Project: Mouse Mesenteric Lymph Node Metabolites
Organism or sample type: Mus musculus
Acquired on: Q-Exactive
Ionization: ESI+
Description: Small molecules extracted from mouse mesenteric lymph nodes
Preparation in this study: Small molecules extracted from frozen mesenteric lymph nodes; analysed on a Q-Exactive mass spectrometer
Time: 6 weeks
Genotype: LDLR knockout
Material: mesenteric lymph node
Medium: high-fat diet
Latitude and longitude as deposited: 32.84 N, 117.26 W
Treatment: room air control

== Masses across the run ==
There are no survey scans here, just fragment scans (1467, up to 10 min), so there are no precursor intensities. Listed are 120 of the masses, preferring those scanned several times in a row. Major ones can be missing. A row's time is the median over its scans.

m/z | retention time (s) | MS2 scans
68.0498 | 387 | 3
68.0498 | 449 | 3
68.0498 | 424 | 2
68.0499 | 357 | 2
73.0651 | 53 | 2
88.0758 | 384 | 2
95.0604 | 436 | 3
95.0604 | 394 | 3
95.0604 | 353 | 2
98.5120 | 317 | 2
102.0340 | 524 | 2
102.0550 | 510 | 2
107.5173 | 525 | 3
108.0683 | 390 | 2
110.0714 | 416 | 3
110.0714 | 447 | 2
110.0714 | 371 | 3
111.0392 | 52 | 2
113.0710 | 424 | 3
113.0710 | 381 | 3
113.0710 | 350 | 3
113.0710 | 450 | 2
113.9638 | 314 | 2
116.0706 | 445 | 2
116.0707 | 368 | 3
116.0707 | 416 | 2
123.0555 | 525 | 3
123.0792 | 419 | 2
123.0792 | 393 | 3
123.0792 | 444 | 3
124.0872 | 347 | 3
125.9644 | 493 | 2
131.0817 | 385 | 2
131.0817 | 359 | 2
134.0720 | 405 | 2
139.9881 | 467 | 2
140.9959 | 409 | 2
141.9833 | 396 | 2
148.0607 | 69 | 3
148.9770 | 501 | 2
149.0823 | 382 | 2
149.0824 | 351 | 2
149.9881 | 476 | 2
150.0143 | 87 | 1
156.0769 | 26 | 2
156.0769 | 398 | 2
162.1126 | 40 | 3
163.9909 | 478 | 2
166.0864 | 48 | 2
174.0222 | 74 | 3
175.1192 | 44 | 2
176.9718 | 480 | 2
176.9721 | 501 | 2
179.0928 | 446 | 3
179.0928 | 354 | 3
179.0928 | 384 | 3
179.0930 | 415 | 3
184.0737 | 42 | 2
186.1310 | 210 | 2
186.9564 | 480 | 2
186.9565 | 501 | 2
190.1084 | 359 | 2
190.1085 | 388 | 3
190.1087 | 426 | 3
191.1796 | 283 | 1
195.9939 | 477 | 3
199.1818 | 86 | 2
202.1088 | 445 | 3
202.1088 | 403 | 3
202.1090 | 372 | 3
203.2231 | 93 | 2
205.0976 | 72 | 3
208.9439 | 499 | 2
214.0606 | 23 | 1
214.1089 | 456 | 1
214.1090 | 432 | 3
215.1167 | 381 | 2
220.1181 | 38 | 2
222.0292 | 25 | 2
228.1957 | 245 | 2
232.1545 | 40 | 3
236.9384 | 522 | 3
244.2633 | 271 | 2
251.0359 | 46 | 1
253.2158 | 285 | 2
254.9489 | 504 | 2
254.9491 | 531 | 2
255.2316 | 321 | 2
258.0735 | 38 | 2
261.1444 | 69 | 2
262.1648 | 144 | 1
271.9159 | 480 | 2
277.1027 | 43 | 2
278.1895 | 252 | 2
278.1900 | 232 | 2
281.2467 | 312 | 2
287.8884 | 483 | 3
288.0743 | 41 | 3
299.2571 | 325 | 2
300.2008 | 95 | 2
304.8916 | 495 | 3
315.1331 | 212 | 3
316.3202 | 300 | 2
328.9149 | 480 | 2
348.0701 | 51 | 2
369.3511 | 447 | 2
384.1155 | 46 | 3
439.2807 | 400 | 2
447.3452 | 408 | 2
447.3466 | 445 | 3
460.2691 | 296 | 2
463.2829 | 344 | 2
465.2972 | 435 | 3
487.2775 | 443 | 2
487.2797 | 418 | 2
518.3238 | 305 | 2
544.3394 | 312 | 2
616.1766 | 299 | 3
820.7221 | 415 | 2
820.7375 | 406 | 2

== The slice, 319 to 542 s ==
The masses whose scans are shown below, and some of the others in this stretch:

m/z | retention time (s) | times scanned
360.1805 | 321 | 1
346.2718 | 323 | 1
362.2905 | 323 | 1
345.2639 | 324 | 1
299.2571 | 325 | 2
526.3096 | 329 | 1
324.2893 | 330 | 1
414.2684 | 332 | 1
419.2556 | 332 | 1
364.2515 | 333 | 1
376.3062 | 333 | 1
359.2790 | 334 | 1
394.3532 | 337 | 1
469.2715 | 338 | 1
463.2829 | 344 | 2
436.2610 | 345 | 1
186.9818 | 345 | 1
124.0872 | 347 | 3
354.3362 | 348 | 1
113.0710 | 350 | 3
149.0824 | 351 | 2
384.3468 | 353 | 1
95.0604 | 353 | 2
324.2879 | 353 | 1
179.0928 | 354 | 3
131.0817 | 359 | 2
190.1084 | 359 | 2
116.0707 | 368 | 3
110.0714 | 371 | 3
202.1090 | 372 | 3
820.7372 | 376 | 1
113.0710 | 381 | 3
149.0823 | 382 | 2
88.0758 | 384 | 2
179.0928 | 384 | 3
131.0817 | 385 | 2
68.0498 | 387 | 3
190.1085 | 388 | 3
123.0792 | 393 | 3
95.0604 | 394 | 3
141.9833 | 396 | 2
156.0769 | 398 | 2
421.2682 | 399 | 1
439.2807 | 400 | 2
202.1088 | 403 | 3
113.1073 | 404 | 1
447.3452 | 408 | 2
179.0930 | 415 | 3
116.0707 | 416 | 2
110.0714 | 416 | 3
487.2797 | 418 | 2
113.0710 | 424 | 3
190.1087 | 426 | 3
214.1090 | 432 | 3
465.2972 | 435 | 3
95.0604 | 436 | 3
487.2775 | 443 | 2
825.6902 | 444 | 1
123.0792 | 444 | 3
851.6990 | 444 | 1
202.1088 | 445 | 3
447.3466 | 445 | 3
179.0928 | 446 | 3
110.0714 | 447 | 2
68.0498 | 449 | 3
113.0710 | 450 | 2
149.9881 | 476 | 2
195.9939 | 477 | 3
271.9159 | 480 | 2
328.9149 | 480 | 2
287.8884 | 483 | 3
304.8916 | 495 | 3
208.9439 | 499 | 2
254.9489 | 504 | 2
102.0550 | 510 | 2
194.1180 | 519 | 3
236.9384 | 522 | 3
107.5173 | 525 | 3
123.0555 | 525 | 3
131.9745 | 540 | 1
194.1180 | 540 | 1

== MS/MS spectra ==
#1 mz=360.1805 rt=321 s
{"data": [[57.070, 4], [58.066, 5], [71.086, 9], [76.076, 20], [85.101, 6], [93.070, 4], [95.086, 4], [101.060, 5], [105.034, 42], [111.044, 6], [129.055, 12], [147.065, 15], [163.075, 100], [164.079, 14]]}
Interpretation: Composition C20H26NO5+; not identified further. Likely class: Benzene and substituted derivatives.
Annotated peaks:
- 163.075: C10H11O2+ loss of C10H15NO3
- 147.065: C6H11O4+
- 129.055: C6H9O3+
- 111.044: C6H7O2+
- 105.034: C7H5O+
- 101.060: C5H9O2+
- 95.086: C7H11+
- 93.070: C7H9+
- 85.101: C6H13+
- 71.086: C5H11+
- 57.070: C4H9+

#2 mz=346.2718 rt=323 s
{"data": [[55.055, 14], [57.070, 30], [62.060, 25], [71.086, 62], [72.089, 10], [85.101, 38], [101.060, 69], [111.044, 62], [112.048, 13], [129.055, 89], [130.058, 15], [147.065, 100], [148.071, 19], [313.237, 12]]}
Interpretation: Tentative composition C22H36NO2+. This scan alone may not settle the call.
Annotated peaks:
- 111.044: C6H7O2+
- 101.060: C5H9O2+
- 85.101: C6H13+
- 71.086: C5H11+
- 62.060: C2H8NO+
- 57.070: C4H9+
- 55.055: C4H7+

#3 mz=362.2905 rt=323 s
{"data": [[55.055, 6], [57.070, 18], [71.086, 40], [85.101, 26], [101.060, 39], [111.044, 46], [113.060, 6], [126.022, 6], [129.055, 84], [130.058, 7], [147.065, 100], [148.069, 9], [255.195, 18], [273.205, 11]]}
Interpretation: Ion C19H40NO5+, likely [M+NH4]+ of C19H36O5; structure open. Likely class: Fatty Acyls.
Annotated peaks:
- 273.205: C15H29O4+ loss of C4H11NO
- 147.065: C6H11O4+
- 129.055: C6H9O3+
- 113.060: C6H9O2+
- 111.044: C6H7O2+
- 101.060: C5H9O2+
- 85.101: C6H13+
- 71.086: C5H11+
- 57.070: C4H9+
- 55.055: C4H7+

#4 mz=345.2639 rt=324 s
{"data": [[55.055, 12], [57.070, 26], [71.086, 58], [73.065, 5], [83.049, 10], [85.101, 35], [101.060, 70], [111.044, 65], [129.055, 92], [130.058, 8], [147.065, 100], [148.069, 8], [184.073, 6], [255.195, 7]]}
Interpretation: Elutes with scan 3, and together they fit one molecule, C19H36O5, as [M+NH4]+ there and [M+H]+ here. That would make the ion C19H37O5+.
Annotated peaks:
- 255.195: C15H27O3+ loss of C4H10O2
- 147.065: C6H11O4+ loss of C13H26O
- 129.055: C6H9O3+
- 111.044: C6H7O2+
- 101.060: C5H9O2+
- 85.101: C6H13+
- 83.049: C5H7O+
- 73.065: C4H9O+
- 71.086: C5H11+
- 57.070: C4H9+
- 55.055: C4H7+

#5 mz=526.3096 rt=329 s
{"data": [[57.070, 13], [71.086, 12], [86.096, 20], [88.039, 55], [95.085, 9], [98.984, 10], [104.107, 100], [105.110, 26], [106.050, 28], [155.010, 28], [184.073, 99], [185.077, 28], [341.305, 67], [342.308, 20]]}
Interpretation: A weak lead: LPS 18:0, C24H48NO9P, [M+H]+. This scan alone may not settle the call.
Annotated peaks:
- 341.305: C21H41O3+ loss of C3H8NO6P
- 184.073: C5H15NO4P+
- 155.010: C3H8O5P+
- 106.050: C3H8NO3+
- 104.107: C5H14NO+
- 98.984: H4O4P+
- 95.085: C7H11+
- 88.039: C3H6NO2+
- 86.096: C5H12N+
- 71.086: C5H11+
- 57.070: C4H9+

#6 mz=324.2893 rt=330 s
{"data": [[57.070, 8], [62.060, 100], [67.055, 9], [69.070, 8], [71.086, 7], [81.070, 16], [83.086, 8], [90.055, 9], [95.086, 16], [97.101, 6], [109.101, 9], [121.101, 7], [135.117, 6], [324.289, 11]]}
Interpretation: Lipid NAE 18:2 (C20H37NO2, [M+H]+); chains and positions are not fixed.
Annotated peaks:
- 324.289: C20H38NO2+ (precursor)
- 135.117: C10H15+ loss of C10H23NO2
- 121.101: C9H13+
- 109.101: C8H13+
- 97.101: C7H13+
- 95.086: C7H11+
- 90.055: C3H8NO2+
- 83.086: C6H11+
- 81.070: C6H9+
- 71.086: C5H11+
- 69.070: C5H9+
- 67.055: C5H7+
- 62.060: C2H8NO+
- 57.070: C4H9+

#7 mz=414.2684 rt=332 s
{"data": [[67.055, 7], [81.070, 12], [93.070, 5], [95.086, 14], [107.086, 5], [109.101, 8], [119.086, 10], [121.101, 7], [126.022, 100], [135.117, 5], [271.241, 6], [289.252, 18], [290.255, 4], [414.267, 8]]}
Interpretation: A weak lead: FA 20:3 amide of taurine, C22H39NO4S, [M+H]+.
Annotated peaks:
- 414.267: C22H40NO4S+ (precursor)
- 289.252: C20H33O+ loss of C2H7NO3S
- 271.241: C20H31+
- 135.117: C10H15+
- 126.022: C2H8NO3S+
- 121.101: C9H13+
- 119.086: C9H11+
- 109.101: C8H13+
- 107.086: C8H11+
- 95.086: C7H11+
- 93.070: C7H9+
- 81.070: C6H9+
- 67.055: C5H7+

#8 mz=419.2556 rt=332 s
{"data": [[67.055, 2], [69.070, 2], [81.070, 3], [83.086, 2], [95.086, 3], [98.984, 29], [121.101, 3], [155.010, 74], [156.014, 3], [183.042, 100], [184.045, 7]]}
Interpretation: Composition C21H40O6P+; not identified further. This ion alone may not settle the call.
Annotated peaks:
- 183.042: C5H12O5P+
- 155.010: C3H8O5P+
- 98.984: H4O4P+

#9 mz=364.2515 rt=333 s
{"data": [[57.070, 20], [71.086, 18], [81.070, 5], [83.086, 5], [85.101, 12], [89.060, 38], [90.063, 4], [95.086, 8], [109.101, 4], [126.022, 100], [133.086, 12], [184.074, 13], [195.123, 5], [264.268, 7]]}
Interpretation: Level 3: C18H37NO4S | [M+H]+ | Tau-C16:0 or isomer | CCCCCCCCCCCCCCCC(=O)NCCS(=O)(=O)O Chain isomers are possible. Compound class: Lipids and lipid-like molecules / Fatty Acyls.
Annotated peaks:
- 126.022: C2H8NO3S+
- 109.101: C8H13+
- 95.086: C7H11+
- 85.101: C6H13+
- 83.086: C6H11+
- 81.070: C6H9+
- 71.086: C5H11+
- 57.070: C4H9+

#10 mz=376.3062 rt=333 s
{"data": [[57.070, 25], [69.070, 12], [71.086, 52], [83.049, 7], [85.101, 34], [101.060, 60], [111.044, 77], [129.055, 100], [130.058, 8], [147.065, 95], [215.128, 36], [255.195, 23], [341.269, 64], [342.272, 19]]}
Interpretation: Ion C20H42NO5+, likely [M+NH4]+ of C20H38O5; structure open. Likely class: Fatty Acyls.
Annotated peaks:
- 341.269: C20H37O4+ loss of H2O + NH3
- 147.065: C6H11O4+
- 129.055: C6H9O3+
- 111.044: C6H7O2+
- 101.060: C5H9O2+
- 85.101: C6H13+
- 83.049: C5H7O+
- 71.086: C5H11+
- 69.070: C5H9+
- 57.070: C4H9+

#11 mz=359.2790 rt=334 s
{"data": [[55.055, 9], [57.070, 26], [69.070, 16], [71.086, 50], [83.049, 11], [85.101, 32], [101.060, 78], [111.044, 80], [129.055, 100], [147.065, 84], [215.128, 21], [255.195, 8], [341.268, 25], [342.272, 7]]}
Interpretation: Appears at about the same time as scan 10, and together they fit one molecule, C20H38O5, as [M+NH4]+ there and [M+H]+ here. That would make the ion C20H39O5+.
Annotated peaks:
- 341.268: C20H37O4+ loss of H2O
- 255.195: C15H27O3+ loss of C5H12O2
- 215.128: C11H19O4+ loss of C9H20O
- 147.065: C6H11O4+
- 129.055: C6H9O3+
- 111.044: C6H7O2+
- 101.060: C5H9O2+
- 85.101: C6H13+
- 83.049: C5H7O+
- 71.086: C5H11+
- 69.070: C5H9+
- 57.070: C4H9+
- 55.055: C4H7+

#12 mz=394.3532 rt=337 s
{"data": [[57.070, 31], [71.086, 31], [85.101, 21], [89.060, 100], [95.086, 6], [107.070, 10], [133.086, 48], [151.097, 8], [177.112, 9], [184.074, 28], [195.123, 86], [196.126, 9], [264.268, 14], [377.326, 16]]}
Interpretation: Ion C21H48NO5+, likely [M+NH4]+ of C21H44O5; structure open. Likely class: Organooxygen compounds.
Annotated peaks:
- 377.326: C21H45O5+ loss of NH3
- 264.268: C18H34N+
- 195.123: C8H19O5+ loss of C13H29N
- 151.097: C6H15O4+
- 107.070: C4H11O3+
- 95.086: C7H11+
- 85.101: C6H13+
- 71.086: C5H11+
- 57.070: C4H9+

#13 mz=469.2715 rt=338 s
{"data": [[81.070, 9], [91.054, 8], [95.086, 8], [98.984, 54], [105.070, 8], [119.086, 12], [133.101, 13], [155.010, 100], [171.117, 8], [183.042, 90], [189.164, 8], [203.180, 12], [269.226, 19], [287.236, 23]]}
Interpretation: Composition C25H42O6P+; not identified further. This ion alone may not settle the call.
Annotated peaks:
- 287.236: C20H31O+ loss of C5H11O5P
- 269.226: C20H29+
- 203.180: C15H23+
- 189.164: C14H21+
- 183.042: C5H12O5P+
- 171.117: C13H15+
- 155.010: C3H8O5P+
- 133.101: C10H13+
- 119.086: C9H11+
- 105.070: C8H9+
- 98.984: H4O4P+
- 95.086: C7H11+
- 91.054: C7H7+
- 81.070: C6H9+

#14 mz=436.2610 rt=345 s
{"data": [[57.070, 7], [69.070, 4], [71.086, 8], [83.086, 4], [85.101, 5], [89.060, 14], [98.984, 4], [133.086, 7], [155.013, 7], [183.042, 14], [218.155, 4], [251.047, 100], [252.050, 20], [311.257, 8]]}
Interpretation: Tentative composition C24H39NO4P+.
Possible structures for C24H35O4P [M+NH4]+ (probability):
- 0.43 dodecyl diphenyl phosphate, CCCCCCCCCCCCOP(=O)(Oc1ccccc1)Oc1ccccc1
- 0.04 10-methylundecyl diphenyl phosphate, CC(C)CCCCCCCCCOP(=O)(Oc1ccccc1)Oc1ccccc1
- 0.53 something else
Annotated peaks:
- 251.047: C12H12O4P+ loss of C12H27N
- 218.155: C14H20NO+
- 85.101: C6H13+
- 71.086: C5H11+
- 57.070: C4H9+

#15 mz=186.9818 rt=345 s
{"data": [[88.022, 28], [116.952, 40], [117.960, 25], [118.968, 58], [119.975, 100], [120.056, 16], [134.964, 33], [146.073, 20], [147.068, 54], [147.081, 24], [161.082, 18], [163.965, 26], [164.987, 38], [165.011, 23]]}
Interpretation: Reads as inorganic or metal-containing ion. This scan alone may not settle the call.

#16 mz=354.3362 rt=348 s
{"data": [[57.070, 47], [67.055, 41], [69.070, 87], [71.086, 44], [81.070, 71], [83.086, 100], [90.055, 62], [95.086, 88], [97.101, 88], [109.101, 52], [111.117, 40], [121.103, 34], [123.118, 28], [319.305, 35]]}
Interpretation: Composition C22H44NO2+; not identified further.
Annotated peaks:
- 111.117: C8H15+
- 109.101: C8H13+
- 97.101: C7H13+
- 95.086: C7H11+
- 90.055: C3H8NO2+
- 83.086: C6H11+
- 81.070: C6H9+
- 71.086: C5H11+
- 69.070: C5H9+
- 67.055: C5H7+
- 57.070: C4H9+

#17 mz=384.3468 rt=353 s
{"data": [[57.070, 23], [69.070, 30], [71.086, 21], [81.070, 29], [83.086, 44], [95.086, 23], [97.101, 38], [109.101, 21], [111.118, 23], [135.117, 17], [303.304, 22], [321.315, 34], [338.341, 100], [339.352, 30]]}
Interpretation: Ion C23H46NO3+, likely [M+H]+ of C23H45NO3; structure open.
Possible structures for C23H45NO3 [M+H]+ (probability):
- 0.14 23-amino-23-oxotricosanoic acid, NC(=O)CCCCCCCCCCCCCCCCCCCCCC(=O)O
- 0.86 something else
Annotated peaks:
- 338.341: C22H44NO+ loss of CH2O2
- 321.315: C22H41O+ loss of CH5NO2
- 303.304: C22H39+
- 135.117: C10H15+
- 109.101: C8H13+
- 97.101: C7H13+
- 95.086: C7H11+
- 83.086: C6H11+
- 81.070: C6H9+
- 71.086: C5H11+
- 69.070: C5H9+
- 57.070: C4H9+

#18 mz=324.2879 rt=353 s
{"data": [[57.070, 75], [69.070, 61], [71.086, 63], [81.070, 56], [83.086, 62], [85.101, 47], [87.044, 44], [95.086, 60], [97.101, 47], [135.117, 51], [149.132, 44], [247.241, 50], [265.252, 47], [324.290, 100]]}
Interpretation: Composition C20H38NO2+; not identified further.
Annotated peaks:
- 324.290: C20H38NO2+ (precursor)
- 265.252: C18H33O+ loss of C2H5NO
- 247.241: C18H31+ loss of C2H7NO2
- 149.132: C11H17+ loss of C9H21NO2
- 135.117: C10H15+ loss of C10H23NO2
- 97.101: C7H13+
- 95.086: C7H11+
- 87.044: C4H7O2+
- 85.101: C6H13+
- 83.086: C6H11+
- 81.070: C6H9+
- 71.086: C5H11+
- 69.070: C5H9+
- 57.070: C4H9+

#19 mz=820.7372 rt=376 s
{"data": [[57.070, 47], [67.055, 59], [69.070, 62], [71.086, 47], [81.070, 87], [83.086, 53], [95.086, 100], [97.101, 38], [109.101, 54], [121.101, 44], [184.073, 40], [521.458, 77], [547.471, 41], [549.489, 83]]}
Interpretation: Level 3: TG 48:2 | C51H94O6 | [M+NH4]+.
Annotated peaks:
- 549.489: C35H65O4+
- 547.471: C35H63O4+
- 521.458: C33H61O4+
- 121.101: C9H13+
- 109.101: C8H13+
- 97.101: C7H13+
- 95.086: C7H11+
- 83.086: C6H11+
- 81.070: C6H9+
- 71.086: C5H11+
- 69.070: C5H9+
- 67.055: C5H7+
- 57.070: C4H9+

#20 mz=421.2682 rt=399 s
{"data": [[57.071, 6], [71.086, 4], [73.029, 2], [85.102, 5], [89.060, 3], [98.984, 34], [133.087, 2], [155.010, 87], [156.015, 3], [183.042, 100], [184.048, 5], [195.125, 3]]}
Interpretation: Tentative composition C21H42O6P+.
Annotated peaks:
- 183.042: C5H12O5P+
- 155.010: C3H8O5P+
- 98.984: H4O4P+
- 85.102: C6H13+
- 71.086: C5H11+
- 57.071: C4H9+

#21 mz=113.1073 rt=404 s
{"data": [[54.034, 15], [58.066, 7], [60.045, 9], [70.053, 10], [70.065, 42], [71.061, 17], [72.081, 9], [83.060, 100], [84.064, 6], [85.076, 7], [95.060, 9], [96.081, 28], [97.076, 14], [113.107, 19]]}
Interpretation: Ion C6H13N2+, likely [M+H]+ of C6H12N2; structure open.
Annotated peaks:
- 113.107: C6H13N2+ (precursor)
- 97.076: C5H9N2+ loss of CH4
- 96.081: C6H10N+ loss of NH3
- 85.076: C4H9N2+ loss of C2H4
- 83.060: C4H7N2+ loss of C2H6
- 72.081: C4H10N+ loss of C2H3N
- 71.061: C3H7N2+ loss of C3H6
- 70.065: C4H8N+ loss of C2H5N
- 58.066: C3H8N+ loss of C3H5N
- 54.034: C3H4N+ loss of C3H9N

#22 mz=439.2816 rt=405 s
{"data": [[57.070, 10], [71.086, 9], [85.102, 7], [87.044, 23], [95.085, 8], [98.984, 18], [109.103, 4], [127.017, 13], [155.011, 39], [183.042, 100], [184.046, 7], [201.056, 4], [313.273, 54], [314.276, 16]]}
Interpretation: Tentatively CCCCCCCCCCCCCCCC(=O)OCC(O)COP(=O)(O)OCC or a related isomer (C21H43O7P, [M+H]+). Likely class: Glycerophospholipids.
Annotated peaks:
- 313.273: C19H37O3+ loss of C2H7O4P
- 183.042: C5H12O5P+
- 155.011: C3H8O5P+
- 98.984: H4O4P+
- 95.085: C7H11+
- 87.044: C4H7O2+
- 85.102: C6H13+
- 71.086: C5H11+
- 57.070: C4H9+

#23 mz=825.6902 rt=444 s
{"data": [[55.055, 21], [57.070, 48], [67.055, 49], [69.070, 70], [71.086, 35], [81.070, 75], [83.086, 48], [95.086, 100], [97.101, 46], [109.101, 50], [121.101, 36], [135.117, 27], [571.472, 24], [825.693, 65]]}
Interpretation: Tentative composition C51H94NaO6+.
Annotated peaks:
- 825.693: C51H94NaO6+ (precursor)
- 135.117: C10H15+
- 121.101: C9H13+
- 109.101: C8H13+
- 97.101: C7H13+
- 95.086: C7H11+
- 83.086: C6H11+
- 81.070: C6H9+
- 71.086: C5H11+
- 69.070: C5H9+
- 67.055: C5H7+
- 57.070: C4H9+
- 55.055: C4H7+

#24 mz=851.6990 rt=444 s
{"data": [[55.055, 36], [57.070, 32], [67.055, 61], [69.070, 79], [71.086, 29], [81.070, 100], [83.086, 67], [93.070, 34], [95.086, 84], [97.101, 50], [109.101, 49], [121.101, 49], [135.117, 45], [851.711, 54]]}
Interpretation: Fragments with one fitting formula: 135.117 C10H15+, 121.101 C9H13+, 109.101 C8H13+, 97.101 C7H13+, 95.086 C7H11+, 93.070 C7H9+, 83.086 C6H11+, 81.070 C6H9+, 71.086 C5H11+, 69.070 C5H9+, 67.055 C5H7+, 57.070 C4H9+, 55.055 C4H7+.

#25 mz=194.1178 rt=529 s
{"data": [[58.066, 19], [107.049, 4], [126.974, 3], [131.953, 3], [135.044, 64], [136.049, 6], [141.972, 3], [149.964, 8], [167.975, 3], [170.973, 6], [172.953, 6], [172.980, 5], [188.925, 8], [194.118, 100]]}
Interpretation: Ion C11H16NO2+, likely [M+H]+ of C11H15NO2; structure open.
Annotated peaks:
- 194.118: C11H16NO2+ (precursor)
- 135.044: C8H7O2+ loss of C3H9N
- 107.049: C7H7O+ loss of C4H9NO
- 58.066: C3H8N+ loss of C8H8O2

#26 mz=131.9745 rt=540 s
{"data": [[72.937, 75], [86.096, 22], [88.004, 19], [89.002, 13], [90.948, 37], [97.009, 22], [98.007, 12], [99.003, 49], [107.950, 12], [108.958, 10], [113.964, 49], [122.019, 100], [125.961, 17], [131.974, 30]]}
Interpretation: Reads as inorganic or metal-containing ion.

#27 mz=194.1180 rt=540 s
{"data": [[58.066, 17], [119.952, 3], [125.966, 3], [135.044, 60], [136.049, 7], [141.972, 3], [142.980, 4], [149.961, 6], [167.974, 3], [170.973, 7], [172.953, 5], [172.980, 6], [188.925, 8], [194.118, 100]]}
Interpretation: Ion C11H16NO2+, likely [M+H]+ of C11H15NO2; structure open.
Possible structures for C11H15NO2 [M+H]+ (probability):
- 0.14 Butyl 4-aminobenzoate, CCCCOC(=O)c1ccc(N)cc1
- 0.04 CNC(C)Cc1cccc(C(=O)O)c1 (in silico)
- 0.82 something else
Annotated peaks:
- 194.118: C11H16NO2+ (precursor)
- 135.044: C8H7O2+ loss of C3H9N
- 58.066: C3H8N+ loss of C8H8O2

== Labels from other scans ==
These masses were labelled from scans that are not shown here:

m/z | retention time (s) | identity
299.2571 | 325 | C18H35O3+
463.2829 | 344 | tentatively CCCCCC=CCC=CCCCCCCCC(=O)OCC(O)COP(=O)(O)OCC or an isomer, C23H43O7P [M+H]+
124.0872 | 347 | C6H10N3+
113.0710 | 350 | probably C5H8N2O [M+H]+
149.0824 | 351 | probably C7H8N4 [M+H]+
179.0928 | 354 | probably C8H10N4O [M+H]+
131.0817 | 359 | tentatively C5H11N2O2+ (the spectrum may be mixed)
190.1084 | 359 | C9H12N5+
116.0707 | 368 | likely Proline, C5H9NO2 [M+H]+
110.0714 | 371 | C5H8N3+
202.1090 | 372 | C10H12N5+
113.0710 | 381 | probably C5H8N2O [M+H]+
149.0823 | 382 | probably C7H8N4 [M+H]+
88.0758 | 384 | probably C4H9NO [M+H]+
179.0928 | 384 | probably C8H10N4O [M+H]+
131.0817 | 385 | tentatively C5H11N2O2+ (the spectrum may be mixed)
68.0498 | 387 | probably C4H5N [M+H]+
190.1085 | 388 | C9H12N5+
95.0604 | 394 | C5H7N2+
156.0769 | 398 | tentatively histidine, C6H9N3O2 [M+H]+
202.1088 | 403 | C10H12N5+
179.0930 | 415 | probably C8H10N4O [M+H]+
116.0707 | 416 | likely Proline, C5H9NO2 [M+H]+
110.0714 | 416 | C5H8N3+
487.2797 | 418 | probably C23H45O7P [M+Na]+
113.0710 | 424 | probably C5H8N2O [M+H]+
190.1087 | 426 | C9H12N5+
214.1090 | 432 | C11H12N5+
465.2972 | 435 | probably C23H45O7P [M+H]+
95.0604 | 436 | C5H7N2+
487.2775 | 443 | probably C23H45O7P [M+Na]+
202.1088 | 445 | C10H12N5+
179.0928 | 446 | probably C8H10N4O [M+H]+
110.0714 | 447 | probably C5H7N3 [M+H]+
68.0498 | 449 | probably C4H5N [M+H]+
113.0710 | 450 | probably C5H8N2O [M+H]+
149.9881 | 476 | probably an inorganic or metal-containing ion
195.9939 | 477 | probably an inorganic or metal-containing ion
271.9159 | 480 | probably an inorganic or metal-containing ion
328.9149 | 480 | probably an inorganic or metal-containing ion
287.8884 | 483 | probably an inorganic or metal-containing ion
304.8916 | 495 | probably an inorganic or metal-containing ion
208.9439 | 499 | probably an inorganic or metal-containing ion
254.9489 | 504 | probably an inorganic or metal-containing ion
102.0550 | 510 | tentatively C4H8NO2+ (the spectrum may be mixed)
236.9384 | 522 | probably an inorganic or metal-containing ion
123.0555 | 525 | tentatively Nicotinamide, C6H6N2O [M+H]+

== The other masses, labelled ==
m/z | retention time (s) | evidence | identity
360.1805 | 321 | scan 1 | C20H26NO5+
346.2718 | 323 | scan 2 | tentatively C22H36NO2+
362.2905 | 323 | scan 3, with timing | probably [M+NH4]+ of the molecule that gives 345.2639 (C19H36O5)
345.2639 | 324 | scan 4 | probably C19H36O5 [M+H]+
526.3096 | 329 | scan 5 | tentatively LPS 18:0, C24H48NO9P [M+H]+
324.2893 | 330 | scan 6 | NAE 18:2, C20H37NO2 [M+H]+
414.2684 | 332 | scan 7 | tentatively FA 20:3 amide of taurine, C22H39NO4S [M+H]+
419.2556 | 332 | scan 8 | probably C21H40O6P+
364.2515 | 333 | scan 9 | tentatively Tau-C16:0 or an isomer, C18H37NO4S [M+H]+
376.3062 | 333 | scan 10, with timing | probably [M+NH4]+ of the molecule that gives 359.2790 (C20H38O5)
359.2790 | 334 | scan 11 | probably C20H38O5 [M+H]+
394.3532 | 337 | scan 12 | probably C21H44O5 [M+NH4]+
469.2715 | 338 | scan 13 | probably C25H42O6P+
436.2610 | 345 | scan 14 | tentatively C24H39NO4P+
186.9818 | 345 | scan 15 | probably an inorganic or metal-containing ion
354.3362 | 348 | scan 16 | C22H44NO2+
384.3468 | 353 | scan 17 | probably C23H45NO3 [M+H]+
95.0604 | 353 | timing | probably [M+H-H2O]+ of the molecule that gives 113.0710 (C5H8N2O)
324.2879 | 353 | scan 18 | C20H38NO2+
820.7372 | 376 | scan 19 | TG 48:2, C51H94O6 [M+NH4]+
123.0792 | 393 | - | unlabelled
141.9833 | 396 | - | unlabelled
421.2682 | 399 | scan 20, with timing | probably [M+H-H2O]+ of the molecule that gives 439.2807 (tentatively CCCCCCCCCCCCCCCC(=O)OCC(O)COP(=O)(O)OCC or an isomer)
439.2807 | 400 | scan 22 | tentatively CCCCCCCCCCCCCCCC(=O)OCC(O)COP(=O)(O)OCC or an isomer, C21H43O7P [M+H]+
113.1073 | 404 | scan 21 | probably C6H12N2 [M+H]+
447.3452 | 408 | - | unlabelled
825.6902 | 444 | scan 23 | tentatively C51H94NaO6+
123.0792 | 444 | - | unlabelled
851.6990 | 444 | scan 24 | unlabelled
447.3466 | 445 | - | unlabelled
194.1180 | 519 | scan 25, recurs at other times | probably C11H15NO2 [M+H]+ (perhaps background, or a peak's tail)
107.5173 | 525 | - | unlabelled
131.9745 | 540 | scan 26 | probably an inorganic or metal-containing ion
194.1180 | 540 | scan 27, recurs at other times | probably C11H15NO2 [M+H]+ (perhaps background, or a peak's tail)

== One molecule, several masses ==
- At 324 s, 2 masses probably come from one molecule, C19H36O5: 345.2639 [M+H]+ and 362.2905 [M+NH4]+.
- At 334 s, 2 masses probably come from one molecule, C20H38O5: 359.2790 [M+H]+ and 376.3062 [M+NH4]+.
- At 350 s, 2 masses probably come from one molecule, C5H8N2O: 113.0710 [M+H]+ and 95.0604 [M+H-H2O]+.
- At 400 s, 2 masses probably come from one molecule, tentatively CCCCCCCCCCCCCCCC(=O)OCC(O)COP(=O)(O)OCC or an isomer (C21H43O7P): 439.2807 [M+H]+ and 421.2682 [M+H-H2O]+.